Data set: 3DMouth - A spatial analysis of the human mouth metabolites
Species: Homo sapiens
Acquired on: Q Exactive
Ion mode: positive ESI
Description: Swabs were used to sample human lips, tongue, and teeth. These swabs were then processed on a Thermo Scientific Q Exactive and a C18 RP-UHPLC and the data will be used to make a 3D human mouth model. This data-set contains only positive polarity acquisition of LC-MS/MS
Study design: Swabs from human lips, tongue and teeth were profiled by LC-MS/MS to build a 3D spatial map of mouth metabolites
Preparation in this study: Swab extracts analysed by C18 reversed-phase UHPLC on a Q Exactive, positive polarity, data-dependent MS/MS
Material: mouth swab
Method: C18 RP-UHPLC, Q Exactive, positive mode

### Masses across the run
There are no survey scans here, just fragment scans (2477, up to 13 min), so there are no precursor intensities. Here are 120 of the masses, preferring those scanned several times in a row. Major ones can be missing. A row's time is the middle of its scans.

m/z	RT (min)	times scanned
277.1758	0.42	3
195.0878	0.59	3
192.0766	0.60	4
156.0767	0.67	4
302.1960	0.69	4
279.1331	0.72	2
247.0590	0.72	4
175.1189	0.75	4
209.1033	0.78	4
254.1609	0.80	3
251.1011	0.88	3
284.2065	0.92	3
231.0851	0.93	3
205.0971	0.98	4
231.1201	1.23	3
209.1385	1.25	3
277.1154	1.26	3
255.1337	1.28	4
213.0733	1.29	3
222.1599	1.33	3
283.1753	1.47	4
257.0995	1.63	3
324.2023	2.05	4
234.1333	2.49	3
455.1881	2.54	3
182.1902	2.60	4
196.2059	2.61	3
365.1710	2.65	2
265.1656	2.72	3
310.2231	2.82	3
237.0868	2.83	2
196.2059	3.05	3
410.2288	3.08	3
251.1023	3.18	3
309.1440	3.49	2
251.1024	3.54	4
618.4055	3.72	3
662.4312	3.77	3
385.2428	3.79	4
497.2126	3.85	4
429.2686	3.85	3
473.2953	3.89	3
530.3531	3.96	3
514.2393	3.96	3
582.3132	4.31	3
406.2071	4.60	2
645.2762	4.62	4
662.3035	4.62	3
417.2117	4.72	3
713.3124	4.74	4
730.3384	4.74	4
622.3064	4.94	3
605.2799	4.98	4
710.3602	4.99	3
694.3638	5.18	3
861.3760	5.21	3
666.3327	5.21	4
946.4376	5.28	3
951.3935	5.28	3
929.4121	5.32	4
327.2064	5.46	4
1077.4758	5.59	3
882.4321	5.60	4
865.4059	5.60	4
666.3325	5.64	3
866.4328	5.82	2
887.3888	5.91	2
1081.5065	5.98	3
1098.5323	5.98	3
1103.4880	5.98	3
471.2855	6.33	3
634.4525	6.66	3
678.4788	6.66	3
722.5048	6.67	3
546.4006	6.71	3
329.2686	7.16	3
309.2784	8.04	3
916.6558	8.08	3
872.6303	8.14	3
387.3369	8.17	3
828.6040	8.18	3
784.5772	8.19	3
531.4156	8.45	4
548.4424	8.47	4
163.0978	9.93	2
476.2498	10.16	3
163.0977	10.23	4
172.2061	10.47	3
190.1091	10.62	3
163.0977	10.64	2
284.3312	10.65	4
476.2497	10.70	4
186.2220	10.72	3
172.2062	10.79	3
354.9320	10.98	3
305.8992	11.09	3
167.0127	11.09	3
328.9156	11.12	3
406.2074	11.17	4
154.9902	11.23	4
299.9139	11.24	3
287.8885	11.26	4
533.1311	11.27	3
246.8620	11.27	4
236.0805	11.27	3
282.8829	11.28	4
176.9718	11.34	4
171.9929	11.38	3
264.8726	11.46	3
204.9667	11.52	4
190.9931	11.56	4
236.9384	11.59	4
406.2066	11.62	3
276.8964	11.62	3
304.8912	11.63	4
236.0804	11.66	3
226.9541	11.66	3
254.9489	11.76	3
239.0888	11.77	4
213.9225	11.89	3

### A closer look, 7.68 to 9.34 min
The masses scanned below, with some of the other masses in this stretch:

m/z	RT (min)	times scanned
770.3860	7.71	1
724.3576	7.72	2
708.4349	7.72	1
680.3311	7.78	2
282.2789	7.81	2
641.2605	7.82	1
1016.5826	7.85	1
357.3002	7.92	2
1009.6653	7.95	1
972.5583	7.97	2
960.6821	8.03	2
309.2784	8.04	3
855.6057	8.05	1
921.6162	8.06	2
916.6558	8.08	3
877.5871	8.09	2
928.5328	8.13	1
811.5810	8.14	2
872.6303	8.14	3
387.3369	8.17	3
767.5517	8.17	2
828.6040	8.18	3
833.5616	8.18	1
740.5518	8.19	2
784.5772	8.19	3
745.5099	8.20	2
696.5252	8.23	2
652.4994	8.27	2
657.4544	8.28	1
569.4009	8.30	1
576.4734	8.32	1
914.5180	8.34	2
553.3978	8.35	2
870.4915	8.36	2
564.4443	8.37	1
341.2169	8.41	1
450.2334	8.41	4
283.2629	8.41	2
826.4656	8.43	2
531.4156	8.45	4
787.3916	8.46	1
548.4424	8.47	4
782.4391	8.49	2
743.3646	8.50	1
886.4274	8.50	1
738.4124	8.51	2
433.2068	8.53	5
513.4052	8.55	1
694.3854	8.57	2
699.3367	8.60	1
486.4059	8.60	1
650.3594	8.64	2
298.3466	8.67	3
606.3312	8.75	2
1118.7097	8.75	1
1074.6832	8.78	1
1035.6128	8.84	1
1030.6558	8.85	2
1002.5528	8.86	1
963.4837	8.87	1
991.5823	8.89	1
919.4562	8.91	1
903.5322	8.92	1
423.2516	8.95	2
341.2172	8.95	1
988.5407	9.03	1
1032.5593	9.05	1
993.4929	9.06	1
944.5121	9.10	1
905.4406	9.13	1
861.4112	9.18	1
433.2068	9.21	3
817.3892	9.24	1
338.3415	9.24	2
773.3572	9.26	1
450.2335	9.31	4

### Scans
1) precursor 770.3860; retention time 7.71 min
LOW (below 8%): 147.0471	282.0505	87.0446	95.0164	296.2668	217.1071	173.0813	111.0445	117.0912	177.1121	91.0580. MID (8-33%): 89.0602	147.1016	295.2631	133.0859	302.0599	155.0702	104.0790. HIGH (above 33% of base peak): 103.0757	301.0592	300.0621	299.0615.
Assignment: Low-mass fragments fit 89.0602 C4H9O2+, 87.0446 C4H7O2+. Often a marker: 89.0602 (polyethylene glycol unit); isomers are possible.

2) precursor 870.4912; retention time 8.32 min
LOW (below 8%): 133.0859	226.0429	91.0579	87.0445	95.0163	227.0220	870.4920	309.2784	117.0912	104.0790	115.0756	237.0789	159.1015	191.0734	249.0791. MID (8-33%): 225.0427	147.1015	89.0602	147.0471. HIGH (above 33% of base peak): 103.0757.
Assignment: Low-mass fragments fit 89.0602 C4H9O2+, 87.0445 C4H7O2+.

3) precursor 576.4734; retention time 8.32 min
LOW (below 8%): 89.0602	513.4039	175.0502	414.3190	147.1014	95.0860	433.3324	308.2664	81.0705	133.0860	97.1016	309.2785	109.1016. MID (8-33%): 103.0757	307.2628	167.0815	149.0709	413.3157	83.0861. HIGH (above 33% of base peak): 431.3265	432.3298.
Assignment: Low-mass fragments fit 95.0860 C7H11+, 89.0602 C4H9O2+, 83.0861 C6H11+.

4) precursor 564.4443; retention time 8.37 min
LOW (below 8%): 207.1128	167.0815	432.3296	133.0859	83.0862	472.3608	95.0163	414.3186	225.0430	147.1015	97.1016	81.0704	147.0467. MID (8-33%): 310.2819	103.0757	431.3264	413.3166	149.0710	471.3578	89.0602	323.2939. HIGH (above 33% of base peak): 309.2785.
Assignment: [M+NH4]+ of C30H58O8; a weak lead is CCCCCCCCC=CCCCCCCCC(=O)OCCOCCOCCOCCOCCOCCO or something close to it. (p = 0.51).
Possible structures for C30H58O8 [M+NH4]+ (probability):
18% CCCCCCCCC=CCCCCCCCC(=O)OCCOCCOCCOCCOCCOCCO
82% other
Peak formulas, by exact mass:
83.0862 = C6H11+
103.0757 = C5H11O2+
309.2785 = C20H37O2+

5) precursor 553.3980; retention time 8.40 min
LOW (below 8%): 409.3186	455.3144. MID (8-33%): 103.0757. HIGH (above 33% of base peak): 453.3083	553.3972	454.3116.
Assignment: C32H54N2NaO4+; most likely C32H54N2O4 as [M+Na]+. No structure assigned. Another ion of the same compound would help confirm this. (p = 0.84).
Peak formulas, by exact mass:
103.0757 = C5H11O2+
409.3186 = C25H42N2NaO+
453.3083 = C26H42N2NaO3+
553.3972 = C32H54N2NaO4+ (precursor)

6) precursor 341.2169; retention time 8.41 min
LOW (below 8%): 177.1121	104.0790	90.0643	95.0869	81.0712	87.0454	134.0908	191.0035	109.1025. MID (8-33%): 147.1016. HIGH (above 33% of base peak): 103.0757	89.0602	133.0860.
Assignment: [M+H]+ of C15H32O8; a weak lead is COCCOCCOCCOCCOCCOCCOCCO or something close to it. (p = 0.52). Class: Organooxygen compounds.
Possible structures for C15H32O8 [M+H]+ (probability):
41% COCCOCCOCCOCCOCCOCCOCCO
59% other
Peak formulas, by exact mass:
89.0602 = C4H9O2+
103.0757 = C5H11O2+
147.1016 = C7H15O3+
177.1121 = C8H17O4+

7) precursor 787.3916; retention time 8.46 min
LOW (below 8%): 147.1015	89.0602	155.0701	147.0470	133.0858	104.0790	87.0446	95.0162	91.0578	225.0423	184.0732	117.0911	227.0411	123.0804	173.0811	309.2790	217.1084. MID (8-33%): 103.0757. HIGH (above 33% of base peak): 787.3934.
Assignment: Low-mass fragments fit 89.0602 C4H9O2+, 87.0446 C4H7O2+. Often a marker: 89.0602 (polyethylene glycol unit); isomers are possible.

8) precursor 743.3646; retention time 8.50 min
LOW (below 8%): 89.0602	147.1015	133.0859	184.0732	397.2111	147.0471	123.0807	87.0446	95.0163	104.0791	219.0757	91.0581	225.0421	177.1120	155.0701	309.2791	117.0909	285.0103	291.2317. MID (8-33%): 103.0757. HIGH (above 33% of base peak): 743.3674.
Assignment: Low-mass fragments fit 89.0602 C4H9O2+, 87.0446 C4H7O2+. Often a marker: 89.0602 (polyethylene glycol unit); isomers are possible.

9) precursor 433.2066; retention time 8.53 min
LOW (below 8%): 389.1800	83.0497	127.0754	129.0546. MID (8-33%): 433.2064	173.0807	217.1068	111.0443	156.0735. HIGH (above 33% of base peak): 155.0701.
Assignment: [M+H]+ of C20H32O10; best candidate, uncertain: 1,4,7,14,17,20-hexaoxacyclohexacosane-8,13,21,26-tetrone, O=C1CCCCC(=O)OCCOCCOC(=O)CCCCC(=O)OCCOCCO1. (p = 0.67). Class: Carboxylic acids and derivatives.
Possible structures for C20H32O10 [M+H]+ (probability):
67% 1,4,7,14,17,20-hexaoxacyclohexacosane-8,13,21,26-tetrone, O=C1CCCCC(=O)OCCOCCOC(=O)CCCCC(=O)OCCOCCO1
33% other
Peak formulas, by exact mass:
83.0497 = C5H7O+
111.0443 = C6H7O2+
127.0754 = C7H11O2+
129.0546 = C6H9O3+
217.1068 = C10H17O5+
389.1800 = C18H29O9+ loss of C2H4O
433.2064 = C20H33O10+ (precursor)

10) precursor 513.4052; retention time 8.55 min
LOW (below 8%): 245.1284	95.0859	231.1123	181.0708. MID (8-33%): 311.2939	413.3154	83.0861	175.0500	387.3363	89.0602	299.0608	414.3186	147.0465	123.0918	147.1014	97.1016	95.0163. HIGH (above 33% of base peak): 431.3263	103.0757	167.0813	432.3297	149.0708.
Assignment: Best ion formula, uncertain: C32H53N2O3+. (p = 0.60).
Peak formulas, by exact mass:
83.0861 = C6H11+
95.0859 = C7H11+
97.1016 = C7H13+
103.0757 = C5H11O2+
123.0918 = C7H11N2+
147.1014 = C7H15O3+
149.0708 = C8H9N2O+
167.0813 = C8H11N2O2+
175.0500 = C9H7N2O2+
231.1123 = C13H15N2O2+
245.1284 = C14H17N2O2+
311.2939 = C20H39O2+
387.3363 = C25H43N2O+
413.3154 = C26H41N2O2+
431.3263 = C26H43N2O3+ loss of C6H10

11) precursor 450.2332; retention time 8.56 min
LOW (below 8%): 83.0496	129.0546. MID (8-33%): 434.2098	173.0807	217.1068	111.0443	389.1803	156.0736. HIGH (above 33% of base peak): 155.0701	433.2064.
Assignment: [M+NH4]+ of C20H32O10, probably 1,4,7,14,17,20-hexaoxacyclohexacosane-8,13,21,26-tetrone, O=C1CCCCC(=O)OCCOCCOC(=O)CCCCC(=O)OCCOCCO1. (p = 0.74). Class: Carboxylic acids and derivatives.
Possible structures for C20H32O10 [M+NH4]+ (probability):
74% 1,4,7,14,17,20-hexaoxacyclohexacosane-8,13,21,26-tetrone, O=C1CCCCC(=O)OCCOCCOC(=O)CCCCC(=O)OCCOCCO1
26% other
Peak formulas, by exact mass:
83.0496 = C5H7O+
111.0443 = C6H7O2+
217.1068 = C10H17O5+
389.1803 = C18H29O9+ loss of C2H7NO
433.2064 = C20H33O10+ loss of NH3

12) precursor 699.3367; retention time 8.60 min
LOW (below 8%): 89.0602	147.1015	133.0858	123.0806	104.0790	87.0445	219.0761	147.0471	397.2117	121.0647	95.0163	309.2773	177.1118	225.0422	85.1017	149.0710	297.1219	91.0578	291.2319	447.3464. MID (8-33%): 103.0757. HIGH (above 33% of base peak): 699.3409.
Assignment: Low-mass fragments fit 89.0602 C4H9O2+, 87.0445 C4H7O2+. Often a marker: 89.0602 (polyethylene glycol unit); isomers are possible.

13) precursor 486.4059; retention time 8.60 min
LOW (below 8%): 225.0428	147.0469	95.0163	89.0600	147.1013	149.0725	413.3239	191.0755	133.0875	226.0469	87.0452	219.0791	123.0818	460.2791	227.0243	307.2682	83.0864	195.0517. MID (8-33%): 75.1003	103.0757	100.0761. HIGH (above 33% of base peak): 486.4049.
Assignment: Low-mass fragments fit 123.0818 C8H11O+, 89.0600 C4H9O2+, 87.0452 C4H7O2+. Often a marker: 89.0600 (polyethylene glycol unit); isomers are possible.

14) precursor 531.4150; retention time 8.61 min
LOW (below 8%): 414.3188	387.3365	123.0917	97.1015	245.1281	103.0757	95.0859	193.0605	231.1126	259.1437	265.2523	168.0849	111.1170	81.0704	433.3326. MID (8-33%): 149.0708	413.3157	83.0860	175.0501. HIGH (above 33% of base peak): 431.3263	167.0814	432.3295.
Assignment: C32H55N2O4+; most likely C32H54N2O4 as [M+H]+. No structure assigned. (p = 0.90).
Peak formulas, by exact mass:
83.0860 = C6H11+
95.0859 = C7H11+
97.1015 = C7H13+
103.0757 = C5H11O2+
123.0917 = C7H11N2+
149.0708 = C8H9N2O+
167.0814 = C8H11N2O2+
175.0501 = C9H7N2O2+
245.1281 = C14H17N2O2+
387.3365 = C25H43N2O+
413.3157 = C26H41N2O2+
431.3263 = C26H43N2O3+

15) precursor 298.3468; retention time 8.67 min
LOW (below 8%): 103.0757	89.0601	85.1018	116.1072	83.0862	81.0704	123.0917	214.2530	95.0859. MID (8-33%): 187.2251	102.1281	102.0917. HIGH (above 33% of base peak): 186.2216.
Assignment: Formula candidates: C20H44N+ 0.63. If C20H44N+: assigned ions: 186.2216 C12H28N+, 102.1281 C6H16N+, 85.1018 C6H13+, 83.0862 C6H11+.

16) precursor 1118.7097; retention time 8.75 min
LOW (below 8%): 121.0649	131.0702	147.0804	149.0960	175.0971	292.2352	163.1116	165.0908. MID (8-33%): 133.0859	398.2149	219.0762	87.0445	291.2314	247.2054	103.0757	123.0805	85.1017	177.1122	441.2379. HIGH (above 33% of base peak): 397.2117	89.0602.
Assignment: Low-mass fragments fit 89.0602 C4H9O2+, 87.0445 C4H7O2+, 85.1017 C6H13+. Often a marker: 89.0602 (polyethylene glycol unit); isomers are possible.

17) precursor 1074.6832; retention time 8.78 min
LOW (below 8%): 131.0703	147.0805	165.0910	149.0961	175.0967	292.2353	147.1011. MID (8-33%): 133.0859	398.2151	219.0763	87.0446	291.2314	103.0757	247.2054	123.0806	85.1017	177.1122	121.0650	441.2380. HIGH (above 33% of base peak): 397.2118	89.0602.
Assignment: Low-mass fragments fit 89.0602 C4H9O2+, 87.0446 C4H7O2+, 85.1017 C6H13+. Often a marker: 89.0602 (polyethylene glycol unit); isomers are possible.

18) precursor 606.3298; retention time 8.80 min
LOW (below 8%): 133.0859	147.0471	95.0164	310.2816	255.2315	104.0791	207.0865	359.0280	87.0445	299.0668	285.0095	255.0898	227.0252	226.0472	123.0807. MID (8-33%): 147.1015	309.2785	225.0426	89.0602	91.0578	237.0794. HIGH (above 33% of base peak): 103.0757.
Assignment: Low-mass fragments fit 89.0602 C4H9O2+. Formula candidates: C29H52NO10S+ 0.13.

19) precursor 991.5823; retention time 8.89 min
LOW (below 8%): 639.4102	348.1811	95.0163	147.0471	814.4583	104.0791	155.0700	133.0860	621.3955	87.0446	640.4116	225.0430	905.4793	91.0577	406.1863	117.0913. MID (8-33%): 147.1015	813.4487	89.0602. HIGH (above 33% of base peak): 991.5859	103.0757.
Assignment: Low-mass fragments fit 89.0602 C4H9O2+, 87.0446 C4H7O2+.

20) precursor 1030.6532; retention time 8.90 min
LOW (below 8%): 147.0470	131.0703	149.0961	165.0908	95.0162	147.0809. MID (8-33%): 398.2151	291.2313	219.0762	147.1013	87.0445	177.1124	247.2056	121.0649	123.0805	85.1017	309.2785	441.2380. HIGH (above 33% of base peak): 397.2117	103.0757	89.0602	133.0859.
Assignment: Low-mass fragments fit 89.0602 C4H9O2+, 87.0445 C4H7O2+, 85.1017 C6H13+. Often a marker: 89.0602 (polyethylene glycol unit); isomers are possible.

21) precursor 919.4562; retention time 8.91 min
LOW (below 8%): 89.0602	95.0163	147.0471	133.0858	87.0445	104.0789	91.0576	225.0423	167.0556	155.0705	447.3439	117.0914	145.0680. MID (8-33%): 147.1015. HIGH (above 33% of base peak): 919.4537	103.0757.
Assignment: Low-mass fragments fit 89.0602 C4H9O2+, 87.0445 C4H7O2+.

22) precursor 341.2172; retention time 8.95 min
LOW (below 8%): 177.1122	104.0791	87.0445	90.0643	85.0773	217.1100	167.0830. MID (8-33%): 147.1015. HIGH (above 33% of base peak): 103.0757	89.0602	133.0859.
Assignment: [M+H]+ of C15H32O8; a weak lead is COCCOCCOCCOCCOCCOCCOCCO or something close to it. (p = 0.52). Class: Organooxygen compounds.
Possible structures for C15H32O8 [M+H]+ (probability):
41% COCCOCCOCCOCCOCCOCCOCCO
59% other
Peak formulas, by exact mass:
87.0445 = C4H7O2+
89.0602 = C4H9O2+
103.0757 = C5H11O2+
147.1015 = C7H15O3+
177.1122 = C8H17O4+

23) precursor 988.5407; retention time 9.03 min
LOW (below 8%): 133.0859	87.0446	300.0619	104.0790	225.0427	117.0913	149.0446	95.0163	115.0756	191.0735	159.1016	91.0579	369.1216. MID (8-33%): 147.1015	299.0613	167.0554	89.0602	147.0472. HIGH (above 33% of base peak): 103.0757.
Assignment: Low-mass fragments fit 89.0602 C4H9O2+, 87.0446 C4H7O2+.

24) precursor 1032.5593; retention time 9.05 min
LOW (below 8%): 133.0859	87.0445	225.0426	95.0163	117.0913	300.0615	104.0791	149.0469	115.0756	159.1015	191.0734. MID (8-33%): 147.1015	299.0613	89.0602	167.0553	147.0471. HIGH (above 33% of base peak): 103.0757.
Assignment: Low-mass fragments fit 89.0602 C4H9O2+, 87.0445 C4H7O2+.

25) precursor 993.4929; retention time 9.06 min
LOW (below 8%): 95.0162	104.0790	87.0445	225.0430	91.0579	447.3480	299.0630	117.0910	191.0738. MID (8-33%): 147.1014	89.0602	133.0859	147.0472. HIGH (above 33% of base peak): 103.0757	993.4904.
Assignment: Low-mass fragments fit 89.0602 C4H9O2+, 87.0445 C4H7O2+.

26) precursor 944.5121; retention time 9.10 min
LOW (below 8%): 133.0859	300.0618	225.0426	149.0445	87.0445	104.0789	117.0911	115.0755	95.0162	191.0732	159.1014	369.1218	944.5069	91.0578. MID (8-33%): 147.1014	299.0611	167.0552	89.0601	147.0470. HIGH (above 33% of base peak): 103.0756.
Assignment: Low-mass fragments fit 89.0601 C4H9O2+, 87.0445 C4H7O2+.

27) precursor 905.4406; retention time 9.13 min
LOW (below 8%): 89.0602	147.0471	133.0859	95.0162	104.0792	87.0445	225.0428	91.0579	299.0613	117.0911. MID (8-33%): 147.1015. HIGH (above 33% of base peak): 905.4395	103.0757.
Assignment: Low-mass fragments fit 89.0602 C4H9O2+, 87.0445 C4H7O2+. Often a marker: 89.0602 (polyethylene glycol unit); isomers are possible.

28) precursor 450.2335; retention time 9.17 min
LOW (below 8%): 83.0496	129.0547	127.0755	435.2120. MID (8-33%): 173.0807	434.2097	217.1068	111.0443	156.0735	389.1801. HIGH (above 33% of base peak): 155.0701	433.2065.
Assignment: [M+NH4]+ of C20H32O10, probably 1,4,7,14,17,20-hexaoxacyclohexacosane-8,13,21,26-tetrone, O=C1CCCCC(=O)OCCOCCOC(=O)CCCCC(=O)OCCOCCO1. (p = 0.74). Class: Carboxylic acids and derivatives.
Possible structures for C20H32O10 [M+NH4]+ (probability):
74% 1,4,7,14,17,20-hexaoxacyclohexacosane-8,13,21,26-tetrone, O=C1CCCCC(=O)OCCOCCOC(=O)CCCCC(=O)OCCOCCO1
26% other
Peak formulas, by exact mass:
83.0496 = C5H7O+
111.0443 = C6H7O2+
217.1068 = C10H17O5+
389.1801 = C18H29O9+ loss of C2H7NO
433.2065 = C20H33O10+ loss of NH3

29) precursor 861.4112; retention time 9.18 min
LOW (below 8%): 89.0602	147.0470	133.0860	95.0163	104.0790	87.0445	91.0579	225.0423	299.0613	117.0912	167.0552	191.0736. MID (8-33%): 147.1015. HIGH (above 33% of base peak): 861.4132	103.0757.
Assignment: Low-mass fragments fit 89.0602 C4H9O2+, 87.0445 C4H7O2+.

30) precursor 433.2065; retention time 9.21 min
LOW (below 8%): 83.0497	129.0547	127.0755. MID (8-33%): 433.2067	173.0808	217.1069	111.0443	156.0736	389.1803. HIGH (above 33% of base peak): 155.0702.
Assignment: [M+H]+ of C20H32O10; best candidate, uncertain: 1,4,7,14,17,20-hexaoxacyclohexacosane-8,13,21,26-tetrone, O=C1CCCCC(=O)OCCOCCOC(=O)CCCCC(=O)OCCOCCO1. (p = 0.67). Class: Carboxylic acids and derivatives.
Possible structures for C20H32O10 [M+H]+ (probability):
67% 1,4,7,14,17,20-hexaoxacyclohexacosane-8,13,21,26-tetrone, O=C1CCCCC(=O)OCCOCCOC(=O)CCCCC(=O)OCCOCCO1
33% other
Peak formulas, by exact mass:
83.0497 = C5H7O+
111.0443 = C6H7O2+
127.0755 = C7H11O2+
129.0547 = C6H9O3+
217.1069 = C10H17O5+
389.1803 = C18H29O9+ loss of C2H4O
433.2067 = C20H33O10+ (precursor)

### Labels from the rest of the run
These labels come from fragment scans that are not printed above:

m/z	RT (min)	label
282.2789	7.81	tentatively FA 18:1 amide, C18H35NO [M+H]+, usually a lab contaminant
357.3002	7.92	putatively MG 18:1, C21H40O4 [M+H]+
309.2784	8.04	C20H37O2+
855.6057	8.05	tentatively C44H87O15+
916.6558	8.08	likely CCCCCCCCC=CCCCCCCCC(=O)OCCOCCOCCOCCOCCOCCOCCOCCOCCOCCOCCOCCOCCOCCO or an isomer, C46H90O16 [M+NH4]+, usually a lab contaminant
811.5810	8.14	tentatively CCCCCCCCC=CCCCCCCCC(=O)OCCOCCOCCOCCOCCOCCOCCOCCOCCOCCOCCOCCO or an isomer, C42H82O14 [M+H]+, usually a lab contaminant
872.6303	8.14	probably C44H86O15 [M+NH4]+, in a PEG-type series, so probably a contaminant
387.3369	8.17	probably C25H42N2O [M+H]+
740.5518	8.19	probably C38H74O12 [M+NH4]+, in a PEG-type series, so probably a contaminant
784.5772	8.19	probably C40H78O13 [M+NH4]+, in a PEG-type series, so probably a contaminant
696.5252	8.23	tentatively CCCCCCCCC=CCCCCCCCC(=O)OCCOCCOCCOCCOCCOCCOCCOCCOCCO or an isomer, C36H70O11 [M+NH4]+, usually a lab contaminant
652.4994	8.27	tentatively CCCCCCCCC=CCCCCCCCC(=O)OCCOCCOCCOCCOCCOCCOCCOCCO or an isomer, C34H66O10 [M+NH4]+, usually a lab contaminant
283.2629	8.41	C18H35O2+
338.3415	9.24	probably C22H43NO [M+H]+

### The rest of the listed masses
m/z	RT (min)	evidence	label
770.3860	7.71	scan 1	not assigned
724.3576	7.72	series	probably an ethoxylated polymer, one of a series 44.026 Da apart in neutral mass
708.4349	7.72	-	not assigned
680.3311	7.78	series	probably an ethoxylated polymer, one of a series 44.026 Da apart in neutral mass
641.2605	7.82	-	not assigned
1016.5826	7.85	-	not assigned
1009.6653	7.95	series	probably an ethoxylated polymer, one of a series 44.026 Da apart in neutral mass
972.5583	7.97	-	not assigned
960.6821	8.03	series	probably an ethoxylated polymer, one of a series 44.026 Da apart in neutral mass
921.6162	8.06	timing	probably [M+Na]+ of the molecule that gives 916.6558 (C46H90O16), usually a lab contaminant
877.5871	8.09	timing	probably [M+Na]+ of the molecule that gives 872.6303 (C44H86O15), in a PEG-type series, so probably a contaminant
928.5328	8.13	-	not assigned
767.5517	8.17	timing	probably [M+H]+ of the molecule that gives 784.5772 (C40H78O13), in a PEG-type series, so probably a contaminant
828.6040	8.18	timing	probably [M+NH4]+ of the molecule that gives 811.5810 (C42H82O14), usually a lab contaminant
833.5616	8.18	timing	probably [M+Na]+ of the molecule that gives 811.5810 (C42H82O14), usually a lab contaminant
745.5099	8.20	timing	probably [M+Na]+ of the molecule that gives 740.5518 (C38H74O12), in a PEG-type series, so probably a contaminant
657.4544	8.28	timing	probably [M+Na]+ of the molecule that gives 652.4994 (C34H66O10), usually a lab contaminant
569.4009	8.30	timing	probably [M+Na]+ of the molecule that gives 564.4443 (tentatively CCCCCCCCC=CCCCCCCCC(=O)OCCOCCOCCOCCOCCOCCO or an isomer), usually a lab contaminant
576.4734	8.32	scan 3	not assigned
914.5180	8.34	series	probably an ethoxylated polymer, one of a series 44.026 Da apart in neutral mass
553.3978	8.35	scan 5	probably C32H54N2O4 [M+Na]+
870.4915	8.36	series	probably an ethoxylated polymer, one of a series 44.026 Da apart in neutral mass
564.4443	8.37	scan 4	tentatively CCCCCCCCC=CCCCCCCCC(=O)OCCOCCOCCOCCOCCOCCO or an isomer, C30H58O8 [M+NH4]+, usually a lab contaminant
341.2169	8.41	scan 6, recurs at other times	tentatively COCCOCCOCCOCCOCCOCCOCCO or an isomer, C15H32O8 [M+H]+, usually a lab contaminant (perhaps background, or a peak's tail)
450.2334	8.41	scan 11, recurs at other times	likely 1,4,7,14,17,20-hexaoxacyclohexacosane-8,13,21,26-tetrone, C20H32O10 [M+NH4]+, usually a lab contaminant (perhaps background, or a peak's tail)
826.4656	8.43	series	probably an ethoxylated polymer, one of a series 44.026 Da apart in neutral mass
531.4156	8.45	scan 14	probably C32H54N2O4 [M+H]+
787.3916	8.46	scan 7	not assigned
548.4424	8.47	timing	probably [M+NH4]+ of the molecule that gives 531.4156 (C32H54N2O4)
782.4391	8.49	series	probably an ethoxylated polymer, one of a series 44.026 Da apart in neutral mass
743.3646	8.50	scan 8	not assigned
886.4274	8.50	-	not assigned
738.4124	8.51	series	probably an ethoxylated polymer, one of a series 44.026 Da apart in neutral mass
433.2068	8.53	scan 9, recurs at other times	tentatively 1,4,7,14,17,20-hexaoxacyclohexacosane-8,13,21,26-tetrone, C20H32O10 [M+H]+, usually a lab contaminant (perhaps background, or a peak's tail)
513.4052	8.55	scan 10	tentatively C32H53N2O3+
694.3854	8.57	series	probably an ethoxylated polymer, one of a series 44.026 Da apart in neutral mass
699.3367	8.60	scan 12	not assigned
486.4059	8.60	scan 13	not assigned
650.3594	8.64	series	probably an ethoxylated polymer, one of a series 44.026 Da apart in neutral mass
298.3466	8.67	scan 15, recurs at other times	not assigned (perhaps background, or a peak's tail)
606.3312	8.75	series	probably an ethoxylated polymer, one of a series 44.026 Da apart in neutral mass
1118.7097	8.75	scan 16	not assigned
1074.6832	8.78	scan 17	not assigned
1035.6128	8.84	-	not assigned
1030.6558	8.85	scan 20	not assigned
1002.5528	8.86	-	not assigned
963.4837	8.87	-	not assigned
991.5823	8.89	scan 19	not assigned
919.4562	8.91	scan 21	not assigned
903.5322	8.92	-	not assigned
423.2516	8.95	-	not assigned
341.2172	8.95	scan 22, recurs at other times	tentatively COCCOCCOCCOCCOCCOCCOCCO or an isomer, C15H32O8 [M+H]+, usually a lab contaminant (perhaps background, or a peak's tail)
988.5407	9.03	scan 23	not assigned
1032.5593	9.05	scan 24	not assigned
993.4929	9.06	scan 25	not assigned
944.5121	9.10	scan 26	not assigned
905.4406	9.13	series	probably an ethoxylated polymer, one of a series 44.026 Da apart in neutral mass
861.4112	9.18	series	probably an ethoxylated polymer, one of a series 44.026 Da apart in neutral mass
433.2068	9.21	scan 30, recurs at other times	tentatively 1,4,7,14,17,20-hexaoxacyclohexacosane-8,13,21,26-tetrone, C20H32O10 [M+H]+, usually a lab contaminant (perhaps background, or a peak's tail)
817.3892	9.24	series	probably an ethoxylated polymer, one of a series 44.026 Da apart in neutral mass
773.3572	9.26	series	probably an ethoxylated polymer, one of a series 44.026 Da apart in neutral mass
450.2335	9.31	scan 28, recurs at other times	likely 1,4,7,14,17,20-hexaoxacyclohexacosane-8,13,21,26-tetrone, C20H32O10 [M+NH4]+, usually a lab contaminant (perhaps background, or a peak's tail)

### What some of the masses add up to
- At 8.08 min, 2 masses probably come from one molecule, likely CCCCCCCCC=CCCCCCCCC(=O)OCCOCCOCCOCCOCCOCCOCCOCCOCCOCCOCCOCCOCCOCCO or an isomer (C46H90O16), usually a lab contaminant: 916.6558 [M+NH4]+ and 921.6162 [M+Na]+.
- At 8.14 min, 3 masses probably come from one molecule, tentatively CCCCCCCCC=CCCCCCCCC(=O)OCCOCCOCCOCCOCCOCCOCCOCCOCCOCCOCCOCCO or an isomer (C42H82O14), usually a lab contaminant: 811.5810 [M+H]+, 833.5616 [M+Na]+ and 828.6040 [M+NH4]+.
- At 8.14 min, 2 masses probably come from one molecule, C44H86O15, in a PEG-type series, so probably a contaminant: 872.6303 [M+NH4]+ and 877.5871 [M+Na]+.
- At 8.19 min, 2 masses probably come from one molecule, C38H74O12, in a PEG-type series, so probably a contaminant: 740.5518 [M+NH4]+ and 745.5099 [M+Na]+.
- At 8.19 min, 2 masses probably come from one molecule, C40H78O13, in a PEG-type series, so probably a contaminant: 784.5772 [M+NH4]+ and 767.5517 [M+H]+.
- At 8.27 min, 2 masses probably come from one molecule, tentatively CCCCCCCCC=CCCCCCCCC(=O)OCCOCCOCCOCCOCCOCCOCCOCCO or an isomer (C34H66O10), usually a lab contaminant: 652.4994 [M+NH4]+ and 657.4544 [M+Na]+.
- At 8.37 min, 2 masses probably come from one molecule, tentatively CCCCCCCCC=CCCCCCCCC(=O)OCCOCCOCCOCCOCCOCCO or an isomer (C30H58O8), usually a lab contaminant: 564.4443 [M+NH4]+ and 569.4009 [M+Na]+.
- At 8.45 min, 2 masses probably come from one molecule, C32H54N2O4: 531.4156 [M+H]+ and 548.4424 [M+NH4]+.